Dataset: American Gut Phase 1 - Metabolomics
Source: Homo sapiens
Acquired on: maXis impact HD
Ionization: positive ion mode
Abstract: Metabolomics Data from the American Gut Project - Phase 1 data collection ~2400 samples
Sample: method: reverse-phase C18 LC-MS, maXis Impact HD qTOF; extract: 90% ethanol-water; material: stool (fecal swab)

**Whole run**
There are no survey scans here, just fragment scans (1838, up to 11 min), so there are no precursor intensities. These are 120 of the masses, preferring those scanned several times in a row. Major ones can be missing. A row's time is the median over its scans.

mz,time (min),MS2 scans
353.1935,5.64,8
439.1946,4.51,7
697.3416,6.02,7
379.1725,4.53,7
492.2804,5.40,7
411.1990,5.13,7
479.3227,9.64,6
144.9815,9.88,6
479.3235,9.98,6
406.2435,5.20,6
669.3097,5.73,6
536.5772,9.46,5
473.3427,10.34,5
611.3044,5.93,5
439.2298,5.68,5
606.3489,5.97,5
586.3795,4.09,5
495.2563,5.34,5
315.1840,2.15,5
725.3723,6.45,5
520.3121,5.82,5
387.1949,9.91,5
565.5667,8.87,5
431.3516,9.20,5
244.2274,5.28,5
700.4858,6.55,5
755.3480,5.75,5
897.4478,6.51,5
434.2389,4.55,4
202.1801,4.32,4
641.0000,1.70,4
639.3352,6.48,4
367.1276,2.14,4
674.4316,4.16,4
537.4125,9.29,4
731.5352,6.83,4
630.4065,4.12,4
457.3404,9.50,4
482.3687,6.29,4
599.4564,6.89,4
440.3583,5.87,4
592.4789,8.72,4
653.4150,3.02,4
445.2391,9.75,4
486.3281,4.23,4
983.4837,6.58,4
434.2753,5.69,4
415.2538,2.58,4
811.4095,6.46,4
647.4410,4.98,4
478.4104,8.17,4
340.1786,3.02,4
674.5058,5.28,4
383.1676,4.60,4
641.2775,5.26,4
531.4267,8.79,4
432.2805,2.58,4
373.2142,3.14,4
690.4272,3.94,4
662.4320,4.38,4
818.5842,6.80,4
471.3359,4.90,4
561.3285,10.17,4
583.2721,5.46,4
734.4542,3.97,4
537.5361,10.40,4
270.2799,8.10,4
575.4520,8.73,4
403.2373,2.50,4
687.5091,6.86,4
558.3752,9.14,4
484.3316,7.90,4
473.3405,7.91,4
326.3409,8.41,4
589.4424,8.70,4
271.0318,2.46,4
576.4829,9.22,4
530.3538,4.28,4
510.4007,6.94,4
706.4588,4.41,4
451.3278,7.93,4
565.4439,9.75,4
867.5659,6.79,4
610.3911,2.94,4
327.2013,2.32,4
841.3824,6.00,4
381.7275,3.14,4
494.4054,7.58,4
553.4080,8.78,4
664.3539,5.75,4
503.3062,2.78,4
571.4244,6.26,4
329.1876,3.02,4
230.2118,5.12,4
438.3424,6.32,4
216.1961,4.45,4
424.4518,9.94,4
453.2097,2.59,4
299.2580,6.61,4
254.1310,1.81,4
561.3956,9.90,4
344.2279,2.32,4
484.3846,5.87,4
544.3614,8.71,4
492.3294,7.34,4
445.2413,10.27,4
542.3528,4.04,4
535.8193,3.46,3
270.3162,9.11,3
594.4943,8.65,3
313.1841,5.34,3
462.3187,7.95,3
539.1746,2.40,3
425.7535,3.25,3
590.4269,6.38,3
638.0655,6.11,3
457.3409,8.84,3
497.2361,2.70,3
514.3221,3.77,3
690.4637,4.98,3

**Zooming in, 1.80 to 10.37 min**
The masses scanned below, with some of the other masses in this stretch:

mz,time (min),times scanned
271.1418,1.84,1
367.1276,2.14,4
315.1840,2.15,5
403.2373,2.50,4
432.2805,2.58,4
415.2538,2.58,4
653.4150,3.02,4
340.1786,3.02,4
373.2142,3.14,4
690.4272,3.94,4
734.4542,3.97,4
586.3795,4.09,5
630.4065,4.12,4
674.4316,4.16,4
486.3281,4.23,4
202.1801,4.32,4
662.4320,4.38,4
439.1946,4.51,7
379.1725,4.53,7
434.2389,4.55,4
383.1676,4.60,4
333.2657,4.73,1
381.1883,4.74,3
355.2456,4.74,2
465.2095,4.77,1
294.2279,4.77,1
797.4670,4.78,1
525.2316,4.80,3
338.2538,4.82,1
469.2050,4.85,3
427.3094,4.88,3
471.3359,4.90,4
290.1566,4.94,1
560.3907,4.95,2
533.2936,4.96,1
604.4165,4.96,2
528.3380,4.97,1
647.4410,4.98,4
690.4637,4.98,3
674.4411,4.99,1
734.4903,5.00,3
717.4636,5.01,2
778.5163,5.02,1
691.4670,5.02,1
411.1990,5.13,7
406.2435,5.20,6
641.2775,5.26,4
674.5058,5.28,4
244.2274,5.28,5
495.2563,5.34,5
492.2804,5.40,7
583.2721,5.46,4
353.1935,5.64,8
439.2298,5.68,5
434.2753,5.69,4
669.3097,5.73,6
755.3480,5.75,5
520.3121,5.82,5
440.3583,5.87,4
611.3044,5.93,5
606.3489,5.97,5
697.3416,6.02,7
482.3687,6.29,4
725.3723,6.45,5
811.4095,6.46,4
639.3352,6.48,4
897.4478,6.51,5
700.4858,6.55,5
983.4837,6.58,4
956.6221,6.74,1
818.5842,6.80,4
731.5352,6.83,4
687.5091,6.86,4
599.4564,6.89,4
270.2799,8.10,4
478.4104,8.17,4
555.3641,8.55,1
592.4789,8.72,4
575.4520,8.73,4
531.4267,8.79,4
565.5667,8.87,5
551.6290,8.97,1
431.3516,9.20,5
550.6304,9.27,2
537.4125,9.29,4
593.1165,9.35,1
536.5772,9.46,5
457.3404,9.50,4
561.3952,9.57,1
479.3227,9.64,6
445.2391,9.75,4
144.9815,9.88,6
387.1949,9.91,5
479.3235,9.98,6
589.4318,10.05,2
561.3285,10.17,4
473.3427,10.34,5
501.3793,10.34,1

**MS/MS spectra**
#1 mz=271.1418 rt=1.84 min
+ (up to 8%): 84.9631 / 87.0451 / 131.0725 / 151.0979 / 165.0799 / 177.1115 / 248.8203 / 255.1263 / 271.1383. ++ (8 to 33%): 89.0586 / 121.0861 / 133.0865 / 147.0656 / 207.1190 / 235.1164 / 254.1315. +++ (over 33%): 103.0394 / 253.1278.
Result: Fragments with one fitting formula: 121.0861 C5H13O3+, 89.0586 C4H9O2+. Often a marker: 89.0586 (polyethylene glycol unit); isomers are possible.

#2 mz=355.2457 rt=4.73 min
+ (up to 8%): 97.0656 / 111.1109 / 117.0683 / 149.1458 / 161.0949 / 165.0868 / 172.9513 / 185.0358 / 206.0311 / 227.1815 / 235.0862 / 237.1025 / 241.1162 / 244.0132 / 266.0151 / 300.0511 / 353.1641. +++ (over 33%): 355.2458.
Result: Tentative composition C18H36NaO5+. This ion alone may not settle the call.

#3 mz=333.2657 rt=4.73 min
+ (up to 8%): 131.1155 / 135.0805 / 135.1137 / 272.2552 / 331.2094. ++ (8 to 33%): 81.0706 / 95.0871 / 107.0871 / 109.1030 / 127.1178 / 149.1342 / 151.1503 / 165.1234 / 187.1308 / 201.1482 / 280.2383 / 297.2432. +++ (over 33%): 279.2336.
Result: Ion formula C18H37O5+; adduct and structure open. This scan alone may not settle the call.

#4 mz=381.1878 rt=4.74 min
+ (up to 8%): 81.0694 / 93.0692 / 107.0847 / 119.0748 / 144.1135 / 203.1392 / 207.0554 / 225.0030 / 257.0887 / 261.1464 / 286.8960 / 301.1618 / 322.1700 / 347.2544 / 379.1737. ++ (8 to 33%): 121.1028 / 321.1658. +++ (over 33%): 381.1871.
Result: Tentative composition C18H30NaO7+.

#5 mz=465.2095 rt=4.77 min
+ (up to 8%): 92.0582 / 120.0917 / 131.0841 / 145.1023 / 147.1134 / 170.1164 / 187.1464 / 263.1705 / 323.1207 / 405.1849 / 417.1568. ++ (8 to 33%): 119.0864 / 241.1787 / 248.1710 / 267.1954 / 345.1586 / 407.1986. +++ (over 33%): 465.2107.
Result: Tentative composition C22H34NaO9+. This scan alone may not settle the call.

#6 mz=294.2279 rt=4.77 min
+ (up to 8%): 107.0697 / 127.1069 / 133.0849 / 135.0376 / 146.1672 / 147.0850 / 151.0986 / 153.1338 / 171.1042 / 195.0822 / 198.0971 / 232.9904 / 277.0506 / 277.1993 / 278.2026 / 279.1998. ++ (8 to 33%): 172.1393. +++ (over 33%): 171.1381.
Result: Ion formula C14H32NO5+; adduct and structure open. Some main peaks are unassigned, so the spectrum may be mixed.

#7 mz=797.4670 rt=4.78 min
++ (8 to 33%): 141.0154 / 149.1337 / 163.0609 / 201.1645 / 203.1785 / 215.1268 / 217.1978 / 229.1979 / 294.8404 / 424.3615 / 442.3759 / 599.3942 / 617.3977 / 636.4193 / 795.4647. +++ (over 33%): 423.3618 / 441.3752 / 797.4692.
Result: Ion formula C42H69O14+; adduct and structure open. This scan alone may not settle the call.

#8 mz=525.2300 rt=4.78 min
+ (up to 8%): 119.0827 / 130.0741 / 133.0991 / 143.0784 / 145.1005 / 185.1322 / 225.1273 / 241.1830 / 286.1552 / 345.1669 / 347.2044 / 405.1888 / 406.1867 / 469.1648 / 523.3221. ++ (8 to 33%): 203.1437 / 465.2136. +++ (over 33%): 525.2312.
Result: Tentative composition C24H38NaO11+. (p = 0.81).
Fragment ions:
- 145.1005 = C11H13+
- 185.1322 = C14H17+
- 203.1437 = C14H19O+
- 225.1273 = C16H17O+
- 286.1552 = C18H22O3+•
- 345.1669 = C18H26NaO5+
- 465.2136 = C24H33O9+
- 469.1648 = C20H30NaO11+ loss of C4H8
- 525.2312 = C24H38NaO11+ (precursor)

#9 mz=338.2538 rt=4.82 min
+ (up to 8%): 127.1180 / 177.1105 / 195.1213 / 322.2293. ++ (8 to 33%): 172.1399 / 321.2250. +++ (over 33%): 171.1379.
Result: [M+NH4]+ of C16H32O6, probably 2-[2-[2-(2-hydroxyethoxy)ethoxy]ethoxy]ethyl octanoate, CCCCCCCC(=O)OCCOCCOCCOCCO. (p = 0.70). Likely class: Fatty Acyls.
Chance of each structure for C16H32O6 [M+NH4]+:
- 70% 2-[2-[2-(2-hydroxyethoxy)ethoxy]ethoxy]ethyl octanoate, CCCCCCCC(=O)OCCOCCOCCOCCO
- 4% CCCCC(CC)C(=O)OCCOCCOCCOCCO
- 26% something else
Fragment ions:
- 171.1379 = C10H19O2+ from *CCOC(=O)CCCCCCC
- 321.2250 = C16H33O6+ loss of NH3

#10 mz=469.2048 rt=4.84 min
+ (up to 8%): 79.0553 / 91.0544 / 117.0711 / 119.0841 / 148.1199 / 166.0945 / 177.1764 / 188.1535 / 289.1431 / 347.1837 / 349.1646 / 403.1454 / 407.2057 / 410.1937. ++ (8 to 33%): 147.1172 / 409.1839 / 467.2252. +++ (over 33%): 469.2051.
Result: Tentative composition C21H34NaO10+. (p = 0.65).
Fragment ions:
- 91.0544 = C7H7+
- 147.1172 = C11H15+
- 349.1646 = C19H25O6+
- 407.2057 = C20H32NaO7+ loss of CH2O3
- 410.1937 = C21H30O8+•
- 469.2051 = C21H34NaO10+ (precursor)

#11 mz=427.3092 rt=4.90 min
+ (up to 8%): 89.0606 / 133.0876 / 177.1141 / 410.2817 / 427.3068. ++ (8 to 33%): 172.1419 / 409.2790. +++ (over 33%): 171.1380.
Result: Candidate ion formulas, none certain: C25H39N4O2+ 0.14. Fragments with one fitting formula: 171.1380 C10H19O2+.

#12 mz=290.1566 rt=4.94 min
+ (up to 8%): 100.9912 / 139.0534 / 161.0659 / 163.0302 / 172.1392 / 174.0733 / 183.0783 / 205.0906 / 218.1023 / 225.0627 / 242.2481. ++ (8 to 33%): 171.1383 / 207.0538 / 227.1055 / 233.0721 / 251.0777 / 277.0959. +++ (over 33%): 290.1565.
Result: Unassigned.

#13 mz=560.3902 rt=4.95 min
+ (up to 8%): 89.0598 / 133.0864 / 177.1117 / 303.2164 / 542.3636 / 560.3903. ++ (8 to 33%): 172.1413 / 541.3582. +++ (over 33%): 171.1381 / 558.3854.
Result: Fragments with one fitting formula: 171.1381 C10H19O2+, 89.0598 C4H9O2+.

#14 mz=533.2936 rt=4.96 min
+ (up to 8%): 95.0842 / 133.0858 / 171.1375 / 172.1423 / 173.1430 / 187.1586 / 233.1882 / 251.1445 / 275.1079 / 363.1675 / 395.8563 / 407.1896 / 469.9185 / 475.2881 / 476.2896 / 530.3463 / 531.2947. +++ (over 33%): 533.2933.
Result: Tentative composition C24H46NaO11+.

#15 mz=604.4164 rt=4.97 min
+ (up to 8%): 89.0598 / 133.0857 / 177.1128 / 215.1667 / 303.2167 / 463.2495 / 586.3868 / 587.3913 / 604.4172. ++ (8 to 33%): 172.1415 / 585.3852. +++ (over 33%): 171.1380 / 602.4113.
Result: Fragments with one fitting formula: 171.1380 C10H19O2+, 89.0598 C4H9O2+.

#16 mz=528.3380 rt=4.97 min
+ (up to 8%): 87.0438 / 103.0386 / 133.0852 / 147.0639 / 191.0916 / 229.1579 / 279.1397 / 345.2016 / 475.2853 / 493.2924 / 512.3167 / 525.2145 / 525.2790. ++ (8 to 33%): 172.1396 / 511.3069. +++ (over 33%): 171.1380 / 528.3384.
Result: [M+NH4]+ of C24H46O11; best candidate, uncertain: CCCCCCCC(=O)OCCOCCOCCOCCOCCOCCOCCOCC(=O)O. (p = 0.62). Likely class: Carboxylic acids and derivatives.
Chance of each structure for C24H46O11 [M+NH4]+:
- 62% CCCCCCCC(=O)OCCOCCOCCOCCOCCOCCOCCOCC(=O)O
- 6% CCCCC(CC)C(=O)OCCOCCOCCOCCOCCOCCOCCOCC(=O)O
- 32% something else
Fragment ions:
- 103.0386 = C4H7O3+
- 171.1380 = C10H19O2+
- 528.3384 = C24H50NO11+ (precursor)

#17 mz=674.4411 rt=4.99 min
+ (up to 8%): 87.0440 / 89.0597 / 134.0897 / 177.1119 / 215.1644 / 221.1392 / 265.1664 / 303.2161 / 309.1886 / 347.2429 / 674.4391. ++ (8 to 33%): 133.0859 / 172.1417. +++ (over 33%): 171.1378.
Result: Candidate ion formulas, none certain: C42H60NO6+ 0.12. Fragments with one fitting formula: 89.0597 C4H9O2+.

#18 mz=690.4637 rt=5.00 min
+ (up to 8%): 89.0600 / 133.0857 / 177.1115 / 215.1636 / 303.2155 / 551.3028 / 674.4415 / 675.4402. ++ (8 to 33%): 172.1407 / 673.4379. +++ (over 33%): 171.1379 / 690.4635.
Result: [M+NH4]+ of C32H64O14, probably CCCCCCCC(=O)OCCOCCOCCOCCOCCOCCOCCOCCOCCOCCOCCOCCO. (p = 0.78). Likely class: Fatty Acyls.
Chance of each structure for C32H64O14 [M+NH4]+:
- 78% CCCCCCCC(=O)OCCOCCOCCOCCOCCOCCOCCOCCOCCOCCOCCOCCO
- 22% something else
Fragment ions:
- 89.0600 = C4H9O2+ from *CCOCCO
- 171.1379 = C10H19O2+ from *CCOC(=O)CCCCCCC
- 673.4379 = C32H65O14+ loss of NH3
- 690.4635 = C32H68NO14+ (precursor)

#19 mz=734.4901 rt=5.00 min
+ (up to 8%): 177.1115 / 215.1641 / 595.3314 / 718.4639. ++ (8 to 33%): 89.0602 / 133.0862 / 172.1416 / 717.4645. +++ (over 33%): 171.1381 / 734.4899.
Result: [M+NH4]+ of C34H68O15, probably CCCCCCCC(=O)OCCOCCOCCOCCOCCOCCOCCOCCOCCOCCOCCOCCOCCO. (p = 0.74). Likely class: Fatty Acyls.
Chance of each structure for C34H68O15 [M+NH4]+:
- 74% CCCCCCCC(=O)OCCOCCOCCOCCOCCOCCOCCOCCOCCOCCOCCOCCOCCO
- 4% CCCCC(CC)C(=O)OCCOCCOCCOCCOCCOCCOCCOCCOCCOCCOCCOCCOCCO
- 22% something else
Fragment ions:
- 89.0602 = C4H9O2+ from *CCOCCO
- 171.1381 = C10H19O2+ from *CCOC(=O)CCCCCCC
- 717.4645 = C34H69O15+ loss of NH3
- 734.4899 = C34H72NO15+ (precursor)

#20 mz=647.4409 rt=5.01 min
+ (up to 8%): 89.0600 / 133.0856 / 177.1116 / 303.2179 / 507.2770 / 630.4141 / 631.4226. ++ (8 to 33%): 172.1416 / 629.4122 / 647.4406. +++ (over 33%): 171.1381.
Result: Candidate ion formulas, none certain: C40H59N2O5+ 0.26. Fragments with one fitting formula: 171.1381 C10H19O2+, 89.0600 C4H9O2+.

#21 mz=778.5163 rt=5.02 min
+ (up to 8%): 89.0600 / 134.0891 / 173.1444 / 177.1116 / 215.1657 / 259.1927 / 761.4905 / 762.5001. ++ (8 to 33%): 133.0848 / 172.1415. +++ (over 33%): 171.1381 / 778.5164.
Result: [M+NH4]+ of C36H72O16, probably CCCCCCCC(=O)OCCOCCOCCOCCOCCOCCOCCOCCOCCOCCOCCOCCOCCOCCO. (p = 0.72). Likely class: Fatty Acyls.
Chance of each structure for C36H72O16 [M+NH4]+:
- 72% CCCCCCCC(=O)OCCOCCOCCOCCOCCOCCOCCOCCOCCOCCOCCOCCOCCOCCO
- 4% CCCCC(CC)C(=O)OCCOCCOCCOCCOCCOCCOCCOCCOCCOCCOCCOCCOCCOCCO
- 24% something else
Fragment ions:
- 89.0600 = C4H9O2+ from *CCOCCO
- 171.1381 = C10H19O2+ from *CCOC(=O)CCCCCCC
- 761.4905 = C36H73O16+ loss of NH3
- 778.5164 = C36H76NO16+ (precursor)

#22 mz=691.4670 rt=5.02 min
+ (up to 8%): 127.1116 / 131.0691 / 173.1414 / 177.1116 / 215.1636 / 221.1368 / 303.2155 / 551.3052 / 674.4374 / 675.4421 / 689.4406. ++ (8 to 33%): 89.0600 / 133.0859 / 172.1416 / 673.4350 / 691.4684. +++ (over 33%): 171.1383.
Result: [M+NH4]+ of C32H64O14; best candidate, uncertain: CCCCCCCC(=O)OCCOCCOCCOCCOCCOCCOCCOCCOCCOCCOCCOCCO. (p = 0.70) Likely class: Fatty Acyls. What was isolated is the M+1 isotope of that ion.

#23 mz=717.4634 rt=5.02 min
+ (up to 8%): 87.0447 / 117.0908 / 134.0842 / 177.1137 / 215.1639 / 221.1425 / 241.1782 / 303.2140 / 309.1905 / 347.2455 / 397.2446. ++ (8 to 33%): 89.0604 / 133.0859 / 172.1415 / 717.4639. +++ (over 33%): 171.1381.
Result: Elutes with scan 19, and the two masses fit one molecule, C34H68O15, as [M+NH4]+ there and [M+H]+ here. [M+H]+ of C34H68O15, probably CCCCCCCC(=O)OCCOCCOCCOCCOCCOCCOCCOCCOCCOCCOCCOCCOCCO. (p = 0.75). Likely class: Fatty Acyls.
Chance of each structure for C34H68O15 [M+H]+:
- 75% CCCCCCCC(=O)OCCOCCOCCOCCOCCOCCOCCOCCOCCOCCOCCOCCOCCO
- 25% something else
Fragment ions:
- 89.0604 = C4H9O2+ from *CCOCCO
- 171.1381 = C10H19O2+ from *CCOC(=O)CCCCCCC
- 717.4639 = C34H69O15+ (precursor)

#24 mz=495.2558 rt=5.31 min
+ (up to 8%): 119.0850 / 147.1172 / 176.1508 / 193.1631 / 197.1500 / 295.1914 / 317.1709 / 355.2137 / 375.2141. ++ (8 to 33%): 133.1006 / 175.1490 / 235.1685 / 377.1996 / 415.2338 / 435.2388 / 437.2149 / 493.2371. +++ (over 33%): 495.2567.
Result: Tentative composition C24H40NaO9+. This scan alone may not settle the call.

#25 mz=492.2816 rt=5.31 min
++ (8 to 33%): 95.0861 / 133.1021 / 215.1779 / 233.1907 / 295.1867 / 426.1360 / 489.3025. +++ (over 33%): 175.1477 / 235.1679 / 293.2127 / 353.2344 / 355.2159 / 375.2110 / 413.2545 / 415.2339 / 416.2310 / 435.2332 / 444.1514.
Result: Tentative composition C30H36F2N3O+. This scan alone may not settle the call. (p = 0.80).
Fragment ions:
- 95.0861 = C7H11+
- 175.1477 = C13H19+
- 215.1779 = C16H23+
- 233.1907 = C16H25O+
- 235.1679 = C13H21N3O+•
- 375.2110 = C26H28FO+
- 416.2310 = C29H30F2+•

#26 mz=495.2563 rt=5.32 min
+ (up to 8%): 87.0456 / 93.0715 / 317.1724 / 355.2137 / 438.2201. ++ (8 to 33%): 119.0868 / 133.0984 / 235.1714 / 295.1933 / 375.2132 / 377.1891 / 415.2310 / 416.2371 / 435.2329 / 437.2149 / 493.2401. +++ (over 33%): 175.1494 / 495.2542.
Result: Tentative composition C24H40NaO9+. This scan alone may not settle the call.

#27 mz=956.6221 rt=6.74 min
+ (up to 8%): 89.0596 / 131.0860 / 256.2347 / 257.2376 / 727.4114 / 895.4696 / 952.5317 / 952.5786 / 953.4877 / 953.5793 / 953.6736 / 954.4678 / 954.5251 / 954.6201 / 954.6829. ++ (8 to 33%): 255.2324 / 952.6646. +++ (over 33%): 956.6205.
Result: Fragments with one fitting formula: 131.0860 C10H11+, 89.0596 C4H9O2+. Often a marker: 89.0596 (polyethylene glycol unit); isomers are possible.

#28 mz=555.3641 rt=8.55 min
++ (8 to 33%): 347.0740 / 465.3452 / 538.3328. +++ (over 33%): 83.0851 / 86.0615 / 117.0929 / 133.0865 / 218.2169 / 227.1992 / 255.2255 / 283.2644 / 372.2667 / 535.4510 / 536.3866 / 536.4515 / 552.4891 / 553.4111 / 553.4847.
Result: Fragments with one fitting formula: 83.0851 C6H11+.

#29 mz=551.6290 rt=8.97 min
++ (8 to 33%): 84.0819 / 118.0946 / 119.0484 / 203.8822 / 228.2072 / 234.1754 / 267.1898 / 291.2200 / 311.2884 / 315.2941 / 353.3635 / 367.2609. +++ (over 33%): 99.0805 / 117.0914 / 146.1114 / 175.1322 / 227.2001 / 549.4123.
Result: Fragments with one fitting formula: 117.0914 C6H13O2+, 99.0805 C6H11O+.

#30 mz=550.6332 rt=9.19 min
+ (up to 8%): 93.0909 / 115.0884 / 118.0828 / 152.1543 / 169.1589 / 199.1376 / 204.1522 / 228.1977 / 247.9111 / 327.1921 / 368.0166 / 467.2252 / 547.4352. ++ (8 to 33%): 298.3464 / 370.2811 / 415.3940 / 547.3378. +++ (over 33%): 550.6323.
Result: Fragments with one fitting formula: 169.1589 C11H21O+.

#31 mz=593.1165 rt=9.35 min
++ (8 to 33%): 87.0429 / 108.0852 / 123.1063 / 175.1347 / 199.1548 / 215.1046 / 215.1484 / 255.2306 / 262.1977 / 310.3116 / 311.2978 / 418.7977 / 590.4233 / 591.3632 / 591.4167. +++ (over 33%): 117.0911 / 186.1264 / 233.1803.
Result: Fragments with one fitting formula: 117.0911 C6H13O2+, 87.0429 C4H7O2+.

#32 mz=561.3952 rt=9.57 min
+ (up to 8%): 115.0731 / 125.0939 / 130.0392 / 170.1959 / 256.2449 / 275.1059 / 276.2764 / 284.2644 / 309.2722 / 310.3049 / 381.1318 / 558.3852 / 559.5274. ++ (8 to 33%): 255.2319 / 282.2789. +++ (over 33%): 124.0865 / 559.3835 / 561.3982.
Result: Fragments with one fitting formula: 130.0392 C7H4N3+, 124.0865 C6H10N3+.

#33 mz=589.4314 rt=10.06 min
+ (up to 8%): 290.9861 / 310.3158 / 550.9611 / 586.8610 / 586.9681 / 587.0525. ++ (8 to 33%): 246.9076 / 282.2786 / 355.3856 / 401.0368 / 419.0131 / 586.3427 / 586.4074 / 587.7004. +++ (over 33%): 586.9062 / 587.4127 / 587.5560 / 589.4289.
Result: Not annotated.

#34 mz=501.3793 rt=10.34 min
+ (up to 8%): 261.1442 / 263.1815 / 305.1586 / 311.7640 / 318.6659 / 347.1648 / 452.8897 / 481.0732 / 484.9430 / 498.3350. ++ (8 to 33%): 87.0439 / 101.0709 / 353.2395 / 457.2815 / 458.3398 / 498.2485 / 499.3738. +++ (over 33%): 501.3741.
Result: Fragments with one fitting formula: 101.0709 C4H9N2O+, 87.0439 C4H7O2+.

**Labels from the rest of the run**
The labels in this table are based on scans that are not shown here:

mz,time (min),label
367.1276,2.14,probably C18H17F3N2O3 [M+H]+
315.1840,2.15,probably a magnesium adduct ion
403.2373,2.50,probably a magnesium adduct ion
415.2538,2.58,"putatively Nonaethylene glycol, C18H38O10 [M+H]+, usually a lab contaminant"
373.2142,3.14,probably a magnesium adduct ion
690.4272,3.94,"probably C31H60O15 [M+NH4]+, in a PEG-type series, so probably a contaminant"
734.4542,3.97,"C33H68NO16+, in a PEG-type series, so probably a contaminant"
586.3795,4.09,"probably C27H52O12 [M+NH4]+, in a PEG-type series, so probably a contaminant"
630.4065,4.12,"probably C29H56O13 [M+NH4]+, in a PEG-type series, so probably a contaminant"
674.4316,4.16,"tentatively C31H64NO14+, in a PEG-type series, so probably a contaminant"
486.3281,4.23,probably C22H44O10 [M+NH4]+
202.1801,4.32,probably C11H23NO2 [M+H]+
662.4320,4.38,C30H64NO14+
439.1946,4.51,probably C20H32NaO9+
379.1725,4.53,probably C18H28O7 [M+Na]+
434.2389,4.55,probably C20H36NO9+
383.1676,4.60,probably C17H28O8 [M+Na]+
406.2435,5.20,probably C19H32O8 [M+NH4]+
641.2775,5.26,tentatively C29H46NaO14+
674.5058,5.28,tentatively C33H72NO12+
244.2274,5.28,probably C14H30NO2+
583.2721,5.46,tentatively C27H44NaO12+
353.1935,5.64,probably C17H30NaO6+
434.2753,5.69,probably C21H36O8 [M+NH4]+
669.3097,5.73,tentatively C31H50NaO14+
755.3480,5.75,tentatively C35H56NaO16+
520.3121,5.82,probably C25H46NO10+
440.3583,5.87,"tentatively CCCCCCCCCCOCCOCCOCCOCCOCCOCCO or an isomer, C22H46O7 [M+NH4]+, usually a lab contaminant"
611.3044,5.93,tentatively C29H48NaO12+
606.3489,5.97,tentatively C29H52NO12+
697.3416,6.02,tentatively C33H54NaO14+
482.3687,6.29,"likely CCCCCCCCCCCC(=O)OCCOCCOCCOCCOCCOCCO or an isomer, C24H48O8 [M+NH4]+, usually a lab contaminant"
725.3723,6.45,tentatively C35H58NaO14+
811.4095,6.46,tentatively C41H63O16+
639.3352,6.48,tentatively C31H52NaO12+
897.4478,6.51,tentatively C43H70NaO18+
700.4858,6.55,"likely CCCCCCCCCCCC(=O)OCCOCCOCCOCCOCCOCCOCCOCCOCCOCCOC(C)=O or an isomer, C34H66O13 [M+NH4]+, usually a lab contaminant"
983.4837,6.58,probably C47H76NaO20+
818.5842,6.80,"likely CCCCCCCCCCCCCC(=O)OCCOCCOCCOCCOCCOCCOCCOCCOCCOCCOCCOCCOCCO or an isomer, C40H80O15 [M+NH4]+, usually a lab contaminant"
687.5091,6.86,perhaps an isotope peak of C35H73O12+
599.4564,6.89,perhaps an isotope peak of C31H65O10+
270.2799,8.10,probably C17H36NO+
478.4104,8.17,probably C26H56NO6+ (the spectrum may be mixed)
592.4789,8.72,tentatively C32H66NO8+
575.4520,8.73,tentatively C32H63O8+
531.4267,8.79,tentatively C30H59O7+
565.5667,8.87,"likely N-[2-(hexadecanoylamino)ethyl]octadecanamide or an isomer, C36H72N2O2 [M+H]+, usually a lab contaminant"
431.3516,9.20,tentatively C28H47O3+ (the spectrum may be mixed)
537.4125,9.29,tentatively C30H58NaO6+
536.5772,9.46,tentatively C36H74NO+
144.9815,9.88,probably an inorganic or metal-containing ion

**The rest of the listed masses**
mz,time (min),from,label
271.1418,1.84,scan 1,unknown
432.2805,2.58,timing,"probably [M+NH4]+ of the molecule that gives 415.2538 (putatively Nonaethylene glycol), usually a lab contaminant"
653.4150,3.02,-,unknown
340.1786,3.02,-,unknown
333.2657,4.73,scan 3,probably C18H37O5+
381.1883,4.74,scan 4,tentatively C18H30NaO7+
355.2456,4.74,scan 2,tentatively C18H36NaO5+
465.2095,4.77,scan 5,tentatively C22H34NaO9+
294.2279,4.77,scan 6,probably C14H32NO5+ (the spectrum may be mixed)
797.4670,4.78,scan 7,probably C42H69O14+
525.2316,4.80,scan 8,tentatively C24H38NaO11+
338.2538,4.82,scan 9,"likely 2-[2-[2-(2-hydroxyethoxy)ethoxy]ethoxy]ethyl octanoate, C16H32O6 [M+NH4]+, usually a lab contaminant"
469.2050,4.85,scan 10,tentatively C21H34NaO10+
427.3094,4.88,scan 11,unknown
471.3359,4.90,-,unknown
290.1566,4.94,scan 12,unknown
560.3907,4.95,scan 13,unknown
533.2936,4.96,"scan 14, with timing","probably [M+Na]+ of the molecule that gives 528.3380 (tentatively CCCCCCCC(=O)OCCOCCOCCOCCOCCOCCOCCOCC(=O)O), usually a lab contaminant"
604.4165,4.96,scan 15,unknown
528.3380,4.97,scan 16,"tentatively CCCCCCCC(=O)OCCOCCOCCOCCOCCOCCOCCOCC(=O)O, C24H46O11 [M+NH4]+, usually a lab contaminant"
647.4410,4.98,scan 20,unknown
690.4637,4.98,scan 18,"likely CCCCCCCC(=O)OCCOCCOCCOCCOCCOCCOCCOCCOCCOCCOCCOCCO, C32H64O14 [M+NH4]+, usually a lab contaminant"
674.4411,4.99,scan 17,unknown
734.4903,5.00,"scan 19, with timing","probably [M+NH4]+ of the molecule that gives 717.4636 (C34H68O15), usually a lab contaminant"
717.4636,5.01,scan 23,"likely CCCCCCCC(=O)OCCOCCOCCOCCOCCOCCOCCOCCOCCOCCOCCOCCOCCO, C34H68O15 [M+H]+, usually a lab contaminant"
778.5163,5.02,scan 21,"likely CCCCCCCC(=O)OCCOCCOCCOCCOCCOCCOCCOCCOCCOCCOCCOCCOCCOCCO, C36H72O16 [M+NH4]+, usually a lab contaminant"
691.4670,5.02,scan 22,perhaps an isotope peak of C32H68NO14+
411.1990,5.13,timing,probably [M+Na]+ of the molecule that gives 406.2435 (C19H32O8)
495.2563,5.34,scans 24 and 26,tentatively C24H40NaO9+
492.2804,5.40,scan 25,tentatively C30H36F2N3O+
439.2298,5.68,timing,probably [M+Na]+ of the molecule that gives 434.2753 (C21H36O8)
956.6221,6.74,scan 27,unknown
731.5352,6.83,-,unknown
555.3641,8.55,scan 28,unknown
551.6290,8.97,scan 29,unknown
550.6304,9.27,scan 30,unknown
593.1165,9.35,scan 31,unknown
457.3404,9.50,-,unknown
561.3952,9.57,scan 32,unknown
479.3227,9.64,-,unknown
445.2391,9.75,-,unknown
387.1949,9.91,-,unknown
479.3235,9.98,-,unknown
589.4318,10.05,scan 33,unknown
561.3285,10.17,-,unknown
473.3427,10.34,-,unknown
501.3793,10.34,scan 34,unknown

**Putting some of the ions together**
- At 2.58 min, 2 masses probably come from one molecule, putatively Nonaethylene glycol (C18H38O10), usually a lab contaminant: 415.2538 [M+H]+ and 432.2805 [M+NH4]+.
- At 4.97 min, 2 masses probably come from one molecule, tentatively CCCCCCCC(=O)OCCOCCOCCOCCOCCOCCOCCOCC(=O)O (C24H46O11), usually a lab contaminant: 528.3380 [M+NH4]+ and 533.2936 [M+Na]+.
- At 5.01 min, 2 masses probably come from one molecule, likely CCCCCCCC(=O)OCCOCCOCCOCCOCCOCCOCCOCCOCCOCCOCCOCCOCCO (C34H68O15), usually a lab contaminant: 717.4636 [M+H]+ and 734.4903 [M+NH4]+.
- At 5.20 min, 2 masses probably come from one molecule, C19H32O8: 406.2435 [M+NH4]+ and 411.1990 [M+Na]+.
- At 5.69 min, 2 masses probably come from one molecule, C21H36O8: 434.2753 [M+NH4]+ and 439.2298 [M+Na]+.